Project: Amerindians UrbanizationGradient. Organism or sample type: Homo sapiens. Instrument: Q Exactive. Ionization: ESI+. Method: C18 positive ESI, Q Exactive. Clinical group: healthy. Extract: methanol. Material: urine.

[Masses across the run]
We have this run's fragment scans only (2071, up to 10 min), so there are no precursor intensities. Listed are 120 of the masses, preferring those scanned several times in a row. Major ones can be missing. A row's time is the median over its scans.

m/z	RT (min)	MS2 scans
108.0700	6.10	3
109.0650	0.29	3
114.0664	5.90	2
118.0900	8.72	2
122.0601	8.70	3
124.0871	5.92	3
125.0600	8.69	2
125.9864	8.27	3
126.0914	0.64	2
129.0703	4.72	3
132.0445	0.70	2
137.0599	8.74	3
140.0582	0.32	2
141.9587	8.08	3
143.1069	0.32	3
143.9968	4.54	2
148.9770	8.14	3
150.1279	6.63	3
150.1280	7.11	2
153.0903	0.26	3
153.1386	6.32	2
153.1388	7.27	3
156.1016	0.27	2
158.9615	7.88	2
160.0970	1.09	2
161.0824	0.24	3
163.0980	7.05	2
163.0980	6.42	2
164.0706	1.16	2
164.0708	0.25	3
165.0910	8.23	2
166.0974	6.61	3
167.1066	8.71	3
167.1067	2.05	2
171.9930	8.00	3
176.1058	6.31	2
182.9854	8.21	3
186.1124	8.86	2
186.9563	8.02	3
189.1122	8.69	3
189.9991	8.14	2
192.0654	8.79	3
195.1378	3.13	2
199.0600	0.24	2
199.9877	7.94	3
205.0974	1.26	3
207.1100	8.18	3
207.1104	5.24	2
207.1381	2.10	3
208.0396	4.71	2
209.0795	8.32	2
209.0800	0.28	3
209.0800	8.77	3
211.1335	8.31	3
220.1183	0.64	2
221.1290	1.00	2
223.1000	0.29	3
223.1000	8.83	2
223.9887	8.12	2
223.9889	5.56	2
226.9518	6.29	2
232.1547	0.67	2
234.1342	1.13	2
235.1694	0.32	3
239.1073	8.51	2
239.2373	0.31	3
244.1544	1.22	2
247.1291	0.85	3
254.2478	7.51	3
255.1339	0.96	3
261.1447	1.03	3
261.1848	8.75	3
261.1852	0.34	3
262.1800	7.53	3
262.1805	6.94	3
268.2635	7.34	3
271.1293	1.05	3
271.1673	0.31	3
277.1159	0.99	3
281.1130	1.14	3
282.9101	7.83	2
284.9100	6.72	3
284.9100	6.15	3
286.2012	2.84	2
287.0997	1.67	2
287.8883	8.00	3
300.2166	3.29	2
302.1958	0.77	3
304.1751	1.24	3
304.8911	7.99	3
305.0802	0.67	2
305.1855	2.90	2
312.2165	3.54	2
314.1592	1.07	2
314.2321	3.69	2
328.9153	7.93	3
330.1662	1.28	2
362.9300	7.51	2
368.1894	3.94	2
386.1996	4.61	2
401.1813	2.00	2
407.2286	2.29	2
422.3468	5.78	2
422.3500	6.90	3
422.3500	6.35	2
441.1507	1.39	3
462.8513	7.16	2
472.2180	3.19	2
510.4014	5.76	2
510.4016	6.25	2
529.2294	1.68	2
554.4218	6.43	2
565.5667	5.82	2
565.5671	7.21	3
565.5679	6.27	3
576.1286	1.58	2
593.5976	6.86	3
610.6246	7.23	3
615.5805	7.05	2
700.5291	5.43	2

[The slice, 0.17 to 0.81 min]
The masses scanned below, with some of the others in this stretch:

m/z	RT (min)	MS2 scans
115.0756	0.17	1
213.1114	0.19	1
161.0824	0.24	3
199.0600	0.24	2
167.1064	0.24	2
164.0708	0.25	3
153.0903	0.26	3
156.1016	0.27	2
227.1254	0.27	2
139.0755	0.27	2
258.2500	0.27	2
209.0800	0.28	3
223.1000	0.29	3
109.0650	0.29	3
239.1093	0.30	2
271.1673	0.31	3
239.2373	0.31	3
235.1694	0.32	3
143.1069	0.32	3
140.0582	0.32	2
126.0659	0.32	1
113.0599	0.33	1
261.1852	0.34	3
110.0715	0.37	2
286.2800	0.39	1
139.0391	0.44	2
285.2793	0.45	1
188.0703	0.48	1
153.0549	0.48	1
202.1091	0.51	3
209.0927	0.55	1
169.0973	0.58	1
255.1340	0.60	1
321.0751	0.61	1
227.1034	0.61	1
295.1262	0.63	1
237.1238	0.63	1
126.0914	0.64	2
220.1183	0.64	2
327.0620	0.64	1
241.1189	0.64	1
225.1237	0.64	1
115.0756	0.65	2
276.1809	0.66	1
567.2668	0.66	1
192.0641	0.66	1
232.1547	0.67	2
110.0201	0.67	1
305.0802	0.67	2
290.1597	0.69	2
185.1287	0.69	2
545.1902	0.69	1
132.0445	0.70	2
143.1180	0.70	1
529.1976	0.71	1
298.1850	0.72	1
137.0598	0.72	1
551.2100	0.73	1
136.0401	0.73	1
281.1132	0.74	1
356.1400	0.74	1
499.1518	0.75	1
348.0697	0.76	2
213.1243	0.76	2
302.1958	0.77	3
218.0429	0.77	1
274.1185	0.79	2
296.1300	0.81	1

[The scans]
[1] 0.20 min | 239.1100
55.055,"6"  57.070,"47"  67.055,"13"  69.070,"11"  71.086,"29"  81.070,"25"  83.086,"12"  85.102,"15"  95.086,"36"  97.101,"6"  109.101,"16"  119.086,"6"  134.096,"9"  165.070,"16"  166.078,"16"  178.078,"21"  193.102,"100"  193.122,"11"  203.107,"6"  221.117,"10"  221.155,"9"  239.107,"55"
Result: Low-mass fragments fit 119.086 C9H11+, 109.101 C8H13+, 97.101 C7H13+, 95.086 C7H11+, 85.102 C6H13+, 83.086 C6H11+, 81.070 C6H9+, 71.086 C5H11+, 69.070 C5H9+, 67.055 C5H7+, 57.070 C4H9+, 55.055 C4H7+. Tentative formulas, best first: C11H13F2N4+, score 0.13.

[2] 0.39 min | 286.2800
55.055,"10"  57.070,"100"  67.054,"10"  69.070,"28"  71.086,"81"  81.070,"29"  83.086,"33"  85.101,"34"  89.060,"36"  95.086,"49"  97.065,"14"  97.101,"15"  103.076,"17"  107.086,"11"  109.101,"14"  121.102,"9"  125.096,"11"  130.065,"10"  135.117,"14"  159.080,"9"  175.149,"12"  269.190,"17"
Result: Low-mass fragments fit 85.101 C6H13+, 83.086 C6H11+, 81.070 C6H9+, 71.086 C5H11+, 69.070 C5H9+, 67.054 C5H7+, 57.070 C4H9+, 55.055 C4H7+.

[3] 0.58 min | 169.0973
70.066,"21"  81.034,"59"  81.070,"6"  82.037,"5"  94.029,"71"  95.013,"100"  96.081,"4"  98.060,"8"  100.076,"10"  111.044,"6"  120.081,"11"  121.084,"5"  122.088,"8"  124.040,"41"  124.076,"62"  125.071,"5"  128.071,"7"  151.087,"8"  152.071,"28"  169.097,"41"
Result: Ion C8H13N2O2+, likely [M+H]+ of C8H12N2O2; structure open.
Fragment ions:
169.097 C8H13N2O2+ precursor
152.071 C8H10NO2+
151.087 C8H11N2O+
128.071 C6H10NO2+
125.071 C6H9N2O+
124.076 C7H10NO+
124.040 C6H6NO2+
111.044 C6H7O2+
100.076 C5H10NO+
98.060 C5H8NO+
96.081 C6H10N+
95.013 C5H3O2+
94.029 C5H4NO+
81.070 C6H9+
81.034 C5H5O+
70.066 C4H8N+
Possible structures for C8H12N2O2 [M+H]+ (probability):
N-(3-aminopropyl)furan-2-carboxamide, NCCCNC(=O)c1ccco1 0.44
Cyclo(-Ala-Pro), CC1N=C(O)C2CCCN2C1=O 0.15
not listed 0.41

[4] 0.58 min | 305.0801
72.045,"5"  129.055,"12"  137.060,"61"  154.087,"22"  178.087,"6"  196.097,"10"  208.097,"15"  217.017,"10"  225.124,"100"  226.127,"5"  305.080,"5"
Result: Ion C11H17N2O6S+, likely [M+H]+ of C11H16N2O6S; structure open. Class: Organic sulfuric acids and derivatives.
Fragment ions:
305.080 C11H17N2O6S+ precursor
225.124 C11H17N2O3+
217.017 C8H9O5S+
208.097 C11H14NO3+
196.097 C10H14NO3+
178.087 C10H12NO2+
154.087 C8H12NO2+
137.060 C8H9O2+
129.055 C6H9O3+
72.045 C3H6NO+

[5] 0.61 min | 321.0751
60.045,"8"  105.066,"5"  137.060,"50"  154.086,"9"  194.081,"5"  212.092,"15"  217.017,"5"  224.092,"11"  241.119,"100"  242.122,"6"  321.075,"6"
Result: Losses from the precursor: SO3 to 241.119. Tentative formulas, best first: C11H17N2O7S+, score 0.57. If right, neutral C11H16N2O7S, [M+H]+. If C11H17N2O7S+: fragment formulas: 241.119 C11H17N2O4+, 224.092 C11H14NO4+, 217.017 C8H9O5S+, 212.092 C10H14NO4+, 194.081 C10H12NO3+, 154.086 C8H12NO2+, 137.060 C8H9O2+, 105.066 C3H9N2O2+, 60.045 C2H6NO+.

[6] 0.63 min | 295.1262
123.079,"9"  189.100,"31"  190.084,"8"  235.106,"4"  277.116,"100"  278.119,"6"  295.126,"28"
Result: Tentative composition C12H20N2NaO5+.
Fragment ions:
295.126 C12H20N2NaO5+ precursor
277.116 C12H18N2NaO4+
235.106 C10H16N2NaO3+
190.084 C9H13NNaO2+
189.100 C9H14N2NaO+

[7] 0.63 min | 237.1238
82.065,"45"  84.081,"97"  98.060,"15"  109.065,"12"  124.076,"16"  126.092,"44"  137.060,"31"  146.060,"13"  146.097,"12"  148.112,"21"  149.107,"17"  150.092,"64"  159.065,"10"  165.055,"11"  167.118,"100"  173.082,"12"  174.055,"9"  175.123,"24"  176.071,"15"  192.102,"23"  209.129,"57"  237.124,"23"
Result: Tentative composition C12H17N2O3+.
Fragment ions:
237.124 C12H17N2O3+ precursor
209.129 C11H17N2O2+
192.102 C11H14NO2+
176.071 C10H10NO2+
175.123 C11H15N2+
174.055 C10H8NO2+
167.118 C9H15N2O+
165.055 C9H9O3+
150.092 C9H12NO+
149.107 C9H13N2+
148.112 C10H14N+
146.097 C10H12N+
146.060 C9H8NO+
137.060 C8H9O2+
126.092 C7H12NO+
124.076 C7H10NO+
109.065 C7H9O+
98.060 C5H8NO+
84.081 C5H10N+
82.065 C5H8N+

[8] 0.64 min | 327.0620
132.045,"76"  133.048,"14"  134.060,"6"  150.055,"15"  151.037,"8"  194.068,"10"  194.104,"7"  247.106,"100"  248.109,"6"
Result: Appears at about the same time as scan 4, and the two masses fit one molecule, C11H16N2O6S, as [M+H]+ there and [M+Na]+ here. That would make the ion C11H16N2NaO6S+.
Fragment ions:
247.106 C11H16N2NaO3+
151.037 C6H8NaO3+
150.055 C8H8NO2+
134.060 C8H8NO+
132.045 C8H6NO+

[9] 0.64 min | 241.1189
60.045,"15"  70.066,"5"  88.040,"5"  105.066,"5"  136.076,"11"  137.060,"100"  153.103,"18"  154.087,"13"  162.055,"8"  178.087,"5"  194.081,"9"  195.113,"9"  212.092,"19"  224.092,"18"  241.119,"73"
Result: Ion formula C11H17N2O4+; adduct and structure open.
Fragment ions:
241.119 C11H17N2O4+ precursor
224.092 C11H14NO4+
212.092 C10H14NO4+
195.113 C10H15N2O2+
194.081 C10H12NO3+
178.087 C10H12NO2+
162.055 C9H8NO2+
154.087 C8H12NO2+
153.103 C8H13N2O+
137.060 C8H9O2+
136.076 C8H10NO+
105.066 C3H9N2O2+
88.040 C3H6NO2+
70.066 C4H8N+
60.045 C2H6NO+

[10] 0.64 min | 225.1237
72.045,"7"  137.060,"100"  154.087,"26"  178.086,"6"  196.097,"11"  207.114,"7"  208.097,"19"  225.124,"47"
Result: Ion formula C11H17N2O3+; adduct and structure open.
Fragment ions:
225.124 C11H17N2O3+ precursor
208.097 C11H14NO3+
207.114 C11H15N2O2+
196.097 C10H14NO3+
178.086 C10H12NO2+
154.087 C8H12NO2+
137.060 C8H9O2+
72.045 C3H6NO+

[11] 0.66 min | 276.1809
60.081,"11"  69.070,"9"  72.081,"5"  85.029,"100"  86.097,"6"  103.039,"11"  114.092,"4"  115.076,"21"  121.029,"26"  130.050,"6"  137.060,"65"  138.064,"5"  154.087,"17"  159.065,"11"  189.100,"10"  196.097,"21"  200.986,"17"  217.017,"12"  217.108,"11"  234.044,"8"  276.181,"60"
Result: acylcarnitine; CAR 6:0;O; C13H25NO5; [M+H]+.
Fragment ions:
276.181 C13H26NO5+ precursor
217.108 C10H17O5+
196.097 C10H14NO3+
159.065 C7H11O4+
137.060 C8H9O2+
130.050 C5H8NO3+
121.029 C7H5O2+
115.076 C6H11O2+
114.092 C6H12NO+
103.039 C4H7O3+
86.097 C5H12N+
85.029 C4H5O2+
72.081 C4H10N+
69.070 C5H9+
60.081 C3H10N+

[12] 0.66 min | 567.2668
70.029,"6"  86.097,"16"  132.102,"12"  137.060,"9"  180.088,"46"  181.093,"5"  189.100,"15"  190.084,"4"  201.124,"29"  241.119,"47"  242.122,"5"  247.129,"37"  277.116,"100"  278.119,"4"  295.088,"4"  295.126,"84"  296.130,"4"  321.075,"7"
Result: Low-mass fragments fit 132.102 C6H14NO2+, 86.097 C5H12N+, 70.029 C3H4NO+.

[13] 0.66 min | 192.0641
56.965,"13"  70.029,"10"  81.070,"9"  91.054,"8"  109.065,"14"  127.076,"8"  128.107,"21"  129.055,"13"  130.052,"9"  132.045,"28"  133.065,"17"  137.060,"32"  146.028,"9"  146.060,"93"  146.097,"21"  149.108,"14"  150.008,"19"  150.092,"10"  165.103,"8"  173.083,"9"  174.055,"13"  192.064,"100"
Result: Tentative composition C8H11NNaO3+. Another ion of the same compound would help confirm this.

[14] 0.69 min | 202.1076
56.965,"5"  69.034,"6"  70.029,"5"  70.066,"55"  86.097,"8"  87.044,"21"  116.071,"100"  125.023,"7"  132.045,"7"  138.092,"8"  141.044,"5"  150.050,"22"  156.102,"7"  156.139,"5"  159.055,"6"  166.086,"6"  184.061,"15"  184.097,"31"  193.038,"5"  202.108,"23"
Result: Ion formula C9H16NO4+; adduct and structure open. Class: Carboxylic acids and derivatives.
Fragment ions:
202.108 C9H16NO4+ precursor
184.097 C9H14NO3+
166.086 C9H12NO2+
156.102 C8H14NO2+
138.092 C8H12NO+
132.045 C8H6NO+
125.023 C6H5O3+
116.071 C5H10NO2+
87.044 C4H7O2+
86.097 C5H12N+
70.066 C4H8N+
70.029 C3H4NO+
69.034 C4H5O+

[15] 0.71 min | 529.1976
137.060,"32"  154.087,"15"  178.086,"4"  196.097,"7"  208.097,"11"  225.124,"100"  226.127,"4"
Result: Low-mass fragments fit 154.087 C8H12NO2+. Tentative formulas, best first: C30H29N2O7+, score 0.21.

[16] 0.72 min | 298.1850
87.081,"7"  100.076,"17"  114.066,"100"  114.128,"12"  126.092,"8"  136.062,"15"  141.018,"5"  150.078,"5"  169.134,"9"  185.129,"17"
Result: Low-mass fragments fit 169.134 C9H17N2O+, 126.092 C7H12NO+, 114.128 C7H16N+, 114.066 C4H8N3O+, 100.076 C5H10NO+, 87.081 C5H11O+.

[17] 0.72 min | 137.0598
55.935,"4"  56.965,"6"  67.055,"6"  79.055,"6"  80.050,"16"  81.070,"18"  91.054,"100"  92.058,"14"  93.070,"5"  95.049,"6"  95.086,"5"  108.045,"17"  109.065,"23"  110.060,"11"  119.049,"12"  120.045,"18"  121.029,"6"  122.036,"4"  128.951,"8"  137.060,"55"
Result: Ion formula C8H9O2+; adduct and structure open. Possibly formed in the source.
Fragment ions:
137.060 C8H9O2+ precursor
121.029 C7H5O2+
119.049 C8H7O+
109.065 C7H9O+
95.049 C6H7O+
93.070 C7H9+
91.054 C7H7+
81.070 C6H9+
79.055 C6H7+
67.055 C5H7+

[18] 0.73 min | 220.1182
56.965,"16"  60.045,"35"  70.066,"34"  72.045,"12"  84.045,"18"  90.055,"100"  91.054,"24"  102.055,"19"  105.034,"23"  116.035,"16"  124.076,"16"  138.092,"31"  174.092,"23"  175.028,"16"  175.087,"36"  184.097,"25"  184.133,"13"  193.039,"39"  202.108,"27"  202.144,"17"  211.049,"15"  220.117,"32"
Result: [M+H]+ of C9H17NO5, probably pantothenic acid, CC(C)(CO)C(O)C(=O)NCCC(=O)O. A better scan would help confirm this.
Fragment ions:
220.117 C9H18NO5+ precursor
202.108 C9H16NO4+
184.097 C9H14NO3+
138.092 C8H12NO+
124.076 C7H10NO+
116.035 C4H6NO3+ (*C(=O)NCCC(=O)O)
105.034 C7H5O+
102.055 C4H8NO2+
91.054 C7H7+
90.055 C3H8NO2+
84.045 C4H6NO+
72.045 C3H6NO+
70.066 C4H8N+
60.045 C2H6NO+
Possible structures for C9H17NO5 [M+H]+ (probability):
pantothenic acid, CC(C)(CO)C(O)C(=O)NCCC(=O)O 0.74
CC(C)(CO)C(O)C(=O)OCCC(N)=O 0.06
not listed 0.20

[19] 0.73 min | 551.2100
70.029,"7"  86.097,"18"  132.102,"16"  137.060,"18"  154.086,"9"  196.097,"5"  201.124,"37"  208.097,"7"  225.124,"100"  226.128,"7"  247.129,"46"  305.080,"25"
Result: [2M+Na]+ of C13H16N2O4, probably Phenylacetylglutamine, NC(=O)CCC(NC(=O)Cc1ccccc1)C(=O)O. Class: Carboxylic acids and derivatives. Another ion of the same compound would help confirm this.
Fragment ions:
247.129 C10H19N2O5+
225.124 C11H17N2O3+
208.097 C11H14NO3+ (*CC(NC(=O)Cc1ccccc1)C(=O)O)
201.124 C9H17N2O3+
196.097 C10H14NO3+
154.086 C8H12NO2+
137.060 C8H9O2+
132.102 C6H14NO2+
86.097 C5H12N+
70.029 C3H4NO+

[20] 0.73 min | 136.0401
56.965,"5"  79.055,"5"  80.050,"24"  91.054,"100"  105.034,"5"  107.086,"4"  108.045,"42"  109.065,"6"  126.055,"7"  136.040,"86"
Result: Ion formula C7H6NO2+; adduct and structure open.

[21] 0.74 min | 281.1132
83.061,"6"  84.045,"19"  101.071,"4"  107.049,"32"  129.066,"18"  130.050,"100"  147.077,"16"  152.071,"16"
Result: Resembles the [M+H]+ spectrum of Phenylacetylglutamine (NC(=O)CCC(NC(=O)Cc1ccccc1)C(=O)O, m/z 265.1183); the precursor differs by +O. Ion C13H17N2O5+, neutral C13H16N2O5. Suggests an extra oxygen (hydroxylated or oxidized form).
Fragment ions:
152.071 C8H10NO2+
147.077 C5H11N2O3+
130.050 C5H8NO3+
129.066 C5H9N2O2+
107.049 C7H7O+
101.071 C4H9N2O+
84.045 C4H6NO+
83.061 C4H7N2+

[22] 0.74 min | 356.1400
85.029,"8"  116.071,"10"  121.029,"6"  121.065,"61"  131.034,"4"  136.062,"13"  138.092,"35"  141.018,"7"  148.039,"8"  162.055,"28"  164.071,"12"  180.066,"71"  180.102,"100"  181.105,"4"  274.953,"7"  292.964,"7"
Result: Low-mass fragments fit 138.092 C8H12NO+, 121.065 C8H9O+, 116.071 C5H10NO2+, 85.029 C4H5O2+.

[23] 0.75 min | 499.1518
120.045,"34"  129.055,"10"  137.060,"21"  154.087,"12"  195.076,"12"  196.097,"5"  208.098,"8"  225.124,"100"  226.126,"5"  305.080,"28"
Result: Low-mass fragments fit 154.087 C8H12NO2+, 129.055 C6H9O3+.

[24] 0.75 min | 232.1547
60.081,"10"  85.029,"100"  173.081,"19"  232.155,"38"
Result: acylcarnitine; CAR 4:0; C11H21NO4; [M+H]+.
Fragment ions:
232.155 C11H22NO4+ precursor
173.081 C8H13O4+
85.029 C4H5O2+
60.081 C3H10N+

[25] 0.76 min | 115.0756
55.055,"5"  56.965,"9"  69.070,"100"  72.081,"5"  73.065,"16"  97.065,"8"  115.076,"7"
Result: Ion formula C6H11O2+; adduct and structure open. Class: Lactones.
Fragment ions:
115.076 C6H11O2+ precursor
97.065 C6H9O+
73.065 C4H9O+
69.070 C5H9+
55.055 C4H7+

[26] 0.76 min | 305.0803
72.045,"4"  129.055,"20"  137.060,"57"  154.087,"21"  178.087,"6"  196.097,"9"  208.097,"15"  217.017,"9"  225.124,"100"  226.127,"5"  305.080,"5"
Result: Ion C11H17N2O6S+, likely [M+H]+ of C11H16N2O6S; structure open. Class: Organic sulfuric acids and derivatives.
Fragment ions:
305.080 C11H17N2O6S+ precursor
225.124 C11H17N2O3+
217.017 C8H9O5S+
208.097 C11H14NO3+
196.097 C10H14NO3+
178.087 C10H12NO2+
154.087 C8H12NO2+
137.060 C8H9O2+
129.055 C6H9O3+
72.045 C3H6NO+

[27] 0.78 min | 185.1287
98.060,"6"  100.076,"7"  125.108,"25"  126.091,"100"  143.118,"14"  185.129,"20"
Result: Ion formula C9H17N2O2+; adduct and structure open. Class: Pyrrolidines.
Fragment ions:
185.129 C9H17N2O2+ precursor
143.118 C7H15N2O+
126.091 C7H12NO+
125.108 C7H13N2+
100.076 C5H10NO+
98.060 C5H8NO+

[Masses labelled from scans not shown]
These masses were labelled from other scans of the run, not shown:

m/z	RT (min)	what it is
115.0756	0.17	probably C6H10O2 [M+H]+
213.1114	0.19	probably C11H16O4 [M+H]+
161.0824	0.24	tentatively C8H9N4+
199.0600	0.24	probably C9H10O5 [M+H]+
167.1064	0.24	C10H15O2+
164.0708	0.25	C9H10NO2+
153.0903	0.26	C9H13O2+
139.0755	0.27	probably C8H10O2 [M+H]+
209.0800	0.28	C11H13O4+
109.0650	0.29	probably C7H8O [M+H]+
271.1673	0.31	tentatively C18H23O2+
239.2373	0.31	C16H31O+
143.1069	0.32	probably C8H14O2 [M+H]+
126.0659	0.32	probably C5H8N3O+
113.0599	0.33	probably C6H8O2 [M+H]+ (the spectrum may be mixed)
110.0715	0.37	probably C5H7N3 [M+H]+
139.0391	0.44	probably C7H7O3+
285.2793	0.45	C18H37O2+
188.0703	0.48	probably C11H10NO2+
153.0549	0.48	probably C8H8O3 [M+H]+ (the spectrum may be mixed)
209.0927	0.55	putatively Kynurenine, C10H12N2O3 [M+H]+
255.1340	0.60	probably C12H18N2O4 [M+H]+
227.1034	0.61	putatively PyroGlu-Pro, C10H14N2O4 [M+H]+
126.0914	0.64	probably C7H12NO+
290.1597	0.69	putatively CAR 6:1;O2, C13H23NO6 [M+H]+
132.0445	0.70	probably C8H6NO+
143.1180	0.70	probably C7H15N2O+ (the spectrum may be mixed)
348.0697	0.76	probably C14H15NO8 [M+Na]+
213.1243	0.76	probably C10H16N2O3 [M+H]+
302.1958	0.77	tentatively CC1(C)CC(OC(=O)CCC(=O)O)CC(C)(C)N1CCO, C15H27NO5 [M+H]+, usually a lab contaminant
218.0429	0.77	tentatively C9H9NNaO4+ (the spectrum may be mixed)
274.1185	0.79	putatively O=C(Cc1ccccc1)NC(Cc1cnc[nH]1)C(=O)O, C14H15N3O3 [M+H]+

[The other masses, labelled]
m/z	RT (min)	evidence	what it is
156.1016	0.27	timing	probably [M+NH4]+ of the molecule that gives 139.0755 (C8H10O2)
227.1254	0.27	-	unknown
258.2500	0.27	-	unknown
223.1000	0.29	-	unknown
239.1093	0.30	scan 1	unknown
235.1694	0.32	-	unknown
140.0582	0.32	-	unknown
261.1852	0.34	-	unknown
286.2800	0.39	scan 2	unknown
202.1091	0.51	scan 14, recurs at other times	C9H16NO4+ (perhaps background, or a peak's tail)
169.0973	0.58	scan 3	probably C8H12N2O2 [M+H]+
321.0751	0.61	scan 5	unknown
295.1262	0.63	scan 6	tentatively C12H20N2NaO5+
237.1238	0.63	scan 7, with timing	probably [M+H-H2O]+ of the molecule that gives 255.1340 (C12H18N2O4)
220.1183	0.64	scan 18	likely pantothenic acid, C9H17NO5 [M+H]+
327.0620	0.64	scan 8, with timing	probably [M+Na]+ of the molecule that gives 305.0802 (C11H16N2O6S)
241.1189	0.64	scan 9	C11H17N2O4+
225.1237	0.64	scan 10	C11H17N2O3+
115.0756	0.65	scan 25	C6H11O2+
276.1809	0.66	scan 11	CAR 6:0;O, C13H25NO5 [M+H]+
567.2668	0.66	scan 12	unknown
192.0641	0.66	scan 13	tentatively C8H11NNaO3+
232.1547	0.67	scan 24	CAR 4:0, C11H21NO4 [M+H]+
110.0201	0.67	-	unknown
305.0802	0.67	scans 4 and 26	probably C11H16N2O6S [M+H]+
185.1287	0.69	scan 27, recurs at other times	C9H17N2O2+ (perhaps background, or a peak's tail)
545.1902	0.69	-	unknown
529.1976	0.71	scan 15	unknown
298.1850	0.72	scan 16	unknown
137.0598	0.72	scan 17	C8H9O2+
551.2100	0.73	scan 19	likely Phenylacetylglutamine, C13H16N2O4 [2M+Na]+
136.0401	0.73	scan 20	probably C7H6NO2+
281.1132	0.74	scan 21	probably C13H16N2O5 [M+H]+
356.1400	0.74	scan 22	unknown
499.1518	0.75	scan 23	unknown
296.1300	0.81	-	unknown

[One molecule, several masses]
- At 0.27 min, 2 masses probably come from one molecule, C8H10O2: 139.0755 [M+H]+ and 156.1016 [M+NH4]+.
- At 0.60 min, 2 masses probably come from one molecule, C12H18N2O4: 255.1340 [M+H]+ and 237.1238 [M+H-H2O]+.
- At 0.67 min, 2 masses probably come from one molecule, C11H16N2O6S: 305.0802 [M+H]+ and 327.0620 [M+Na]+.